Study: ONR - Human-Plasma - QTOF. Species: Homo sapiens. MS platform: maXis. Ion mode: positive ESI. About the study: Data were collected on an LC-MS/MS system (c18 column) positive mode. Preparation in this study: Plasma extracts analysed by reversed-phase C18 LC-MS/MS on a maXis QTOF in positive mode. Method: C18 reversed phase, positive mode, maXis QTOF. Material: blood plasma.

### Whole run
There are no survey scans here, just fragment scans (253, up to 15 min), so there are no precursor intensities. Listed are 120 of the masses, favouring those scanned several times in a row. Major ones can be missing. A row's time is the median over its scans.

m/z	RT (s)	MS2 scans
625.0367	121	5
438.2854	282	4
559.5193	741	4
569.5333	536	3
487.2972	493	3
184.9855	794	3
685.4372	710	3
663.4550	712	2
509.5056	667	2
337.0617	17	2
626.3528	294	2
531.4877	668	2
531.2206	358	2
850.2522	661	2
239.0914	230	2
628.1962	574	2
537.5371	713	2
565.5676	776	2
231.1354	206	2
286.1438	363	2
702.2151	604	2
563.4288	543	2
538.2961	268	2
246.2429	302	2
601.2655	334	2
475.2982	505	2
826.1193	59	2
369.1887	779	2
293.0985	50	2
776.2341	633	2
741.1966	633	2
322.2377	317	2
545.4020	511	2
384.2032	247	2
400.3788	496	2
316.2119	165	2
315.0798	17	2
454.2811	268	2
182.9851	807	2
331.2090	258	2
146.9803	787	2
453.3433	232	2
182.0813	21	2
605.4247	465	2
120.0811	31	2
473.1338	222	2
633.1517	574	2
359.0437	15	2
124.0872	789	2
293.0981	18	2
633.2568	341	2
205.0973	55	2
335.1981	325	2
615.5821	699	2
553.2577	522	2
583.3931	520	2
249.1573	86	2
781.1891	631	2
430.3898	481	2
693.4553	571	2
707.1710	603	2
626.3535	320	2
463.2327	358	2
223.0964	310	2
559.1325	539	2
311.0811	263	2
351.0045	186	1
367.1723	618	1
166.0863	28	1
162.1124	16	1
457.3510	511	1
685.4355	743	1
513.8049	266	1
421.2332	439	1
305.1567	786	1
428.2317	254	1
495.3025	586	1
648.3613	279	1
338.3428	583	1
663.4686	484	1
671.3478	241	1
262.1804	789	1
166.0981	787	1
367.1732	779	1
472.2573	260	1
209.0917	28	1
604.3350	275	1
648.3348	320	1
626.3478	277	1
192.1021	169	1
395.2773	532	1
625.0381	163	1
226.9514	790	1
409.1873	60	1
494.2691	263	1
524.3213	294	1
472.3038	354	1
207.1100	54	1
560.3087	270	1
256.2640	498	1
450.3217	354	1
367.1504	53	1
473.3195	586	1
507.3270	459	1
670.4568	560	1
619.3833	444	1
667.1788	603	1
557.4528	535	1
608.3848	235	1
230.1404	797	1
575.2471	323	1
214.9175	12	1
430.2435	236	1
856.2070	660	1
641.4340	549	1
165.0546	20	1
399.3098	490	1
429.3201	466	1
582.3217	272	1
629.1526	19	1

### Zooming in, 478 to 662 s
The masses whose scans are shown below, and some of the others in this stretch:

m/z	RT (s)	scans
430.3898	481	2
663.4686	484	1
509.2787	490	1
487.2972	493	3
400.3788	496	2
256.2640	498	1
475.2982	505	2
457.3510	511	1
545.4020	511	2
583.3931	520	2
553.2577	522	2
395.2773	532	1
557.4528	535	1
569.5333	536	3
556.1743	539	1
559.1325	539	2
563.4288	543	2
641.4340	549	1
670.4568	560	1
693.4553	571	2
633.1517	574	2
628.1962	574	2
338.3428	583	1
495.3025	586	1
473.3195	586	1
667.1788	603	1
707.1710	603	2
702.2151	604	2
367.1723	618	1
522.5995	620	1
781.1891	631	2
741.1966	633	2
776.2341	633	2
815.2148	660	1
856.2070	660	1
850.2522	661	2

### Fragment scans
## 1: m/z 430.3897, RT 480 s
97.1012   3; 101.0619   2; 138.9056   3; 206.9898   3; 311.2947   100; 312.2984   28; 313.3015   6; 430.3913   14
Tentatively bis(2-hydroxyethyl)-methyl-(2-octadecanoyloxyethyl)azanium, CCCCCCCCCCCCCCCCCC(=O)OCC[N+](C)(CCO)CCO or a related isomer (C25H52NO4, [M]+). Estimated probability 0.62.
Peak assignments: 430.3913 precursor; 311.2947 C20H39O2+

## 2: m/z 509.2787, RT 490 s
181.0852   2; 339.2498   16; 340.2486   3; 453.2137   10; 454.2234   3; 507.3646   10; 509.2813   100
The ion is C29H43NaO4P+. Another ion of the same compound would help confirm this.

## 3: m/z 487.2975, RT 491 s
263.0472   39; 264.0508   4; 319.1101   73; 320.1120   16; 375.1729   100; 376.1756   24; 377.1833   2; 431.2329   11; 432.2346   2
Tentatively CC(C)(C)c1cc2c(c(C(C)(C)C)c1)OP(=O)(O)Oc1c(cc(C(C)(C)C)cc1C(C)(C)C)C2 (C29H43O4P, [M+H]+). Estimated probability 0.53. Class: Organic phosphoric acids and derivatives.
Chance of each structure for C29H43O4P [M+H]+: 0.53 CC(C)(C)c1cc2c(c(C(C)(C)C)c1)OP(=O)(O)Oc1c(cc(C(C)(C)C)cc1C(C)(C)C)C2; 0.04 CC(C)(C)c1ccc2c(C(C)(C)C)c1Cc1c(C(C)(C)C)ccc(c1C(C)(C)C)OP(=O)(O)O2; 0.04 COP1(=O)Oc2c(cc(C(C)(C)C)cc2C(C)(C)C)-c2cc(C(C)(C)C)cc(C(C)(C)C)c2O1; 0.04 CC(C)(C)c1cc2c(c(C(C)(C)C)c1)Cc1c(cc(C(C)(C)C)cc1C(C)(C)C)OP(=O)(O)O2; 0.35 none of these
Peak assignments: 375.1729 C21H28O4P+; 319.1101 C17H20O4P+; 263.0472 C13H12O4P+

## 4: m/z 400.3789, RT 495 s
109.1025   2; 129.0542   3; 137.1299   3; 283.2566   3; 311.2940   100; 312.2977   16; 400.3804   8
Ion formula probably C24H50NO3+.

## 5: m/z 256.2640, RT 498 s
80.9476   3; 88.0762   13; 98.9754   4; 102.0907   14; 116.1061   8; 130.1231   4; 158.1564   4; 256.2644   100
Ion C16H34NO+, likely [M+H]+ of C16H33NO; structure open. A better scan would help confirm this. Estimated probability 0.77.
Chance of each structure for C16H33NO [M+H]+: 0.35 Palmitamide, CCCCCCCCCCCCCCCC(N)=O; 0.65 none of these
Peak assignments: 256.2644 precursor; 130.1231 C7H16NO+; 102.0907 C5H12NO+; 88.0762 C4H10NO+

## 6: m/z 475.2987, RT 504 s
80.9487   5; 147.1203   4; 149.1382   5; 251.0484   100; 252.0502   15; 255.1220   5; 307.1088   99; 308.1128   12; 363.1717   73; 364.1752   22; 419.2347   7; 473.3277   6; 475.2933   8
Ion C28H44O4P+, likely [M+H]+ of C28H43O4P; structure open. Estimated probability 0.90. Class: Organic phosphoric acids and derivatives.
Peak assignments: 475.2933 precursor; 419.2347 C24H36O4P+ (loss of C4H8); 363.1717 C20H28O4P+; 251.0484 C12H12O4P+

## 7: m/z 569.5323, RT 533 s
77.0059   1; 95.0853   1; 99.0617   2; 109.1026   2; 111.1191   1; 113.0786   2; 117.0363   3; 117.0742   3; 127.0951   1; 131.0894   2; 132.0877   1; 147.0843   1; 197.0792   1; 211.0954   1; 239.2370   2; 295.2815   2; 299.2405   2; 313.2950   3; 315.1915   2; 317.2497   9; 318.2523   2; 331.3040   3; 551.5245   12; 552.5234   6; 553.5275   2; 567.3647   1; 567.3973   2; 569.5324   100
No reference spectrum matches. Formula: undetermined. By mass alone: 95.0853 C7H11+.

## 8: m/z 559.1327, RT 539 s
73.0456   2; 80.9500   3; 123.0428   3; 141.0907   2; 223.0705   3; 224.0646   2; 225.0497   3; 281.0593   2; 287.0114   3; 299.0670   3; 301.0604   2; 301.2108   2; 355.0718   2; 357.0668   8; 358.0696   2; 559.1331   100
Likely siloxane background ion. A better scan would help confirm this. Estimated probability 0.93.

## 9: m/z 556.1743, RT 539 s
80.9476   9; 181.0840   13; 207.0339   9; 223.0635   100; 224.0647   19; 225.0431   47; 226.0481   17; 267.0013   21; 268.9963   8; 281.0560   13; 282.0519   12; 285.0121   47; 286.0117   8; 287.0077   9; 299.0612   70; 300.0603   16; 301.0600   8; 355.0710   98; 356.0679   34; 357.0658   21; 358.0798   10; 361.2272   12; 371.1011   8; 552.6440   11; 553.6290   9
Likely siloxane background ion. Estimated probability 0.95.

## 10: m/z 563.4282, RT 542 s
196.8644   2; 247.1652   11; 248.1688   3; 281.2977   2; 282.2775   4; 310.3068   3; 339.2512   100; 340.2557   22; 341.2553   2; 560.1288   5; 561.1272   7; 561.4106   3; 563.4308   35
Ion C32H60NaO6+, likely [M+Na]+ of C32H60O6; structure open. A better scan would help confirm this. Estimated probability 0.70.
Peak assignments: 563.4308 precursor; 339.2512 C18H36NaO4+

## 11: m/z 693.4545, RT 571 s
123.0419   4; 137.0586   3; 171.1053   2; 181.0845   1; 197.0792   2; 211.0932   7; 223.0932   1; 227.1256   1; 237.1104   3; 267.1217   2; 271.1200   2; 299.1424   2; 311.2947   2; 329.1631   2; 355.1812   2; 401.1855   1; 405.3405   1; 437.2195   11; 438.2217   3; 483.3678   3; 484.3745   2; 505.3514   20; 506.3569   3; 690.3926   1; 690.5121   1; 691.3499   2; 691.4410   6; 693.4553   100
Ion formula probably C37H66NaO10+.
Peak assignments: 693.4553 precursor; 505.3514 C28H50NaO6+; 311.2947 C20H39O2+; 267.1217 C12H20NaO5+; 237.1104 C11H18NaO4+; 227.1256 C10H20NaO4+; 197.0792 C8H14NaO4+; 181.0845 C8H14NaO3+; 137.0586 C6H10NaO2+; 123.0419 C5H8NaO2+

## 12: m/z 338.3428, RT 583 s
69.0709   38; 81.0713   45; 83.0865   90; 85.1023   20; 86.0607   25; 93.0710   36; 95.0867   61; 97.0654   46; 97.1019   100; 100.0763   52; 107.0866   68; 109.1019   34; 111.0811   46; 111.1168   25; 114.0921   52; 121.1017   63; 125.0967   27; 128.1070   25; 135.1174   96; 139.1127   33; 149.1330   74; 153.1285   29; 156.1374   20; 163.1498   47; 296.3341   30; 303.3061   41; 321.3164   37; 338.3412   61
Ion C22H44NO+, likely [M+H]+ of C22H43NO; structure open. Estimated probability 0.96. Class: Fatty Acyls.
Peak assignments: 338.3412 precursor; 321.3164 C22H41O+ (loss of NH3); 303.3061 C22H39+ (loss of H2O + NH3); 153.1285 C10H17O+; 149.1330 C11H17+; 139.1127 C9H15O+; 135.1174 C10H15+; 128.1070 C7H14NO+; 125.0967 C8H13O+; 121.1017 C9H13+; 114.0921 C6H12NO+; 111.1168 C8H15+; 111.0811 C7H11O+; 109.1019 C8H13+; 107.0866 C8H11+; 100.0763 C5H10NO+; 97.1019 C7H13+; 97.0654 C6H9O+; 95.0867 C7H11+; 93.0710 C7H9+; 86.0607 C4H8NO+; 85.1023 C6H13+; 83.0865 C6H11+; 69.0709 C5H9+

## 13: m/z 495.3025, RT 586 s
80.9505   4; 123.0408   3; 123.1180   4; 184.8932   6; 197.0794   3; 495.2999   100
Ion formula probably C33H39N2O2+. A better scan would help confirm this.

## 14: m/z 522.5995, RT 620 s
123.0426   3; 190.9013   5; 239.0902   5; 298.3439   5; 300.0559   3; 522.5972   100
Ion formula probably C36H76N+. A better scan would help confirm this.

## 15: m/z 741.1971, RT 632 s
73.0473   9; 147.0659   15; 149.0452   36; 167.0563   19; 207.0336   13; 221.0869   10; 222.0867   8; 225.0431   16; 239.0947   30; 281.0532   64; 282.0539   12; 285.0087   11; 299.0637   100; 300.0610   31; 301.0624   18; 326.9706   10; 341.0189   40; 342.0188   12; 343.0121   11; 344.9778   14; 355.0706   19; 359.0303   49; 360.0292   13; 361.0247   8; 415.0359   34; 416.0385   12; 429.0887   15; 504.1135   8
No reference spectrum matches. Formula: undetermined. By mass alone: 167.0563 C6H7N4O2+, 149.0452 C5H9O5+, 147.0659 C6H11O4+.

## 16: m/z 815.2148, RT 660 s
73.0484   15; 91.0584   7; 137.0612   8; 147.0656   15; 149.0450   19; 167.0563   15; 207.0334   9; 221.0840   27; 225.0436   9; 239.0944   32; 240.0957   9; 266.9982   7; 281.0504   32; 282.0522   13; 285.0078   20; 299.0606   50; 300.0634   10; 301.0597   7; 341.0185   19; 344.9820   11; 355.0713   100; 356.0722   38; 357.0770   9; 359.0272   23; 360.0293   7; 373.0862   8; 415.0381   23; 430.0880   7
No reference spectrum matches. Formula: undetermined. By mass alone: 167.0563 C6H7N4O2+, 149.0450 C5H9O5+, 147.0656 C6H11O4+.

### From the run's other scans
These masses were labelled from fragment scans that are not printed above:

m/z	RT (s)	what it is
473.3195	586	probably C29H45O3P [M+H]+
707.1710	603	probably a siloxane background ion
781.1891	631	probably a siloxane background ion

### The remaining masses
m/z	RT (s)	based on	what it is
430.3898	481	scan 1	tentatively bis(2-hydroxyethyl)-methyl-(2-octadecanoyloxyethyl)azanium or an isomer, C25H52NO4 [M]+, usually a lab contaminant
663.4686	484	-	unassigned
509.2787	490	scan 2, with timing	probably [M+Na]+ of the molecule that gives 487.2972 (C29H43O4P), usually a lab contaminant
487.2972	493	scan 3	tentatively CC(C)(C)c1cc2c(c(C(C)(C)C)c1)OP(=O)(O)Oc1c(cc(C(C)(C)C)cc1C(C)(C)C)C2, C29H43O4P [M+H]+, usually a lab contaminant
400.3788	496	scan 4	tentatively C24H50NO3+
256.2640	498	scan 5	probably C16H33NO [M+H]+
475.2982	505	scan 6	probably C28H43O4P [M+H]+
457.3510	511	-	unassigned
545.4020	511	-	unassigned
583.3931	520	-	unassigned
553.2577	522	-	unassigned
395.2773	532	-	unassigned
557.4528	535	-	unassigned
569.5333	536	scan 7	unassigned
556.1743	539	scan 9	probably a siloxane background ion
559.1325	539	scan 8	probably a siloxane background ion
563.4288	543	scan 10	probably C32H60O6 [M+Na]+
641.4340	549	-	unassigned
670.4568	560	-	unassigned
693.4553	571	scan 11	tentatively C37H66NaO10+
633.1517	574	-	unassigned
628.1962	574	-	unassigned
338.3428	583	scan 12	probably C22H43NO [M+H]+
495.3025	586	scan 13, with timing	tentatively C33H39N2O2+, though it may just be [M+Na]+ of the molecule that gives 473.3195 (C29H45O3P)
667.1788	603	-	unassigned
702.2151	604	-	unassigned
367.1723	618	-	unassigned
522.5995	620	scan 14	tentatively C36H76N+
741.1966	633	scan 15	unassigned
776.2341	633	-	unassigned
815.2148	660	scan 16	unassigned
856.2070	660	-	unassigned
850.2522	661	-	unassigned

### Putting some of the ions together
- At 493 s, 2 masses probably come from one molecule, tentatively CC(C)(C)c1cc2c(c(C(C)(C)C)c1)OP(=O)(O)Oc1c(cc(C(C)(C)C)cc1C(C)(C)C)C2 (C29H43O4P), usually a lab contaminant: 487.2972 [M+H]+ and 509.2787 [M+Na]+.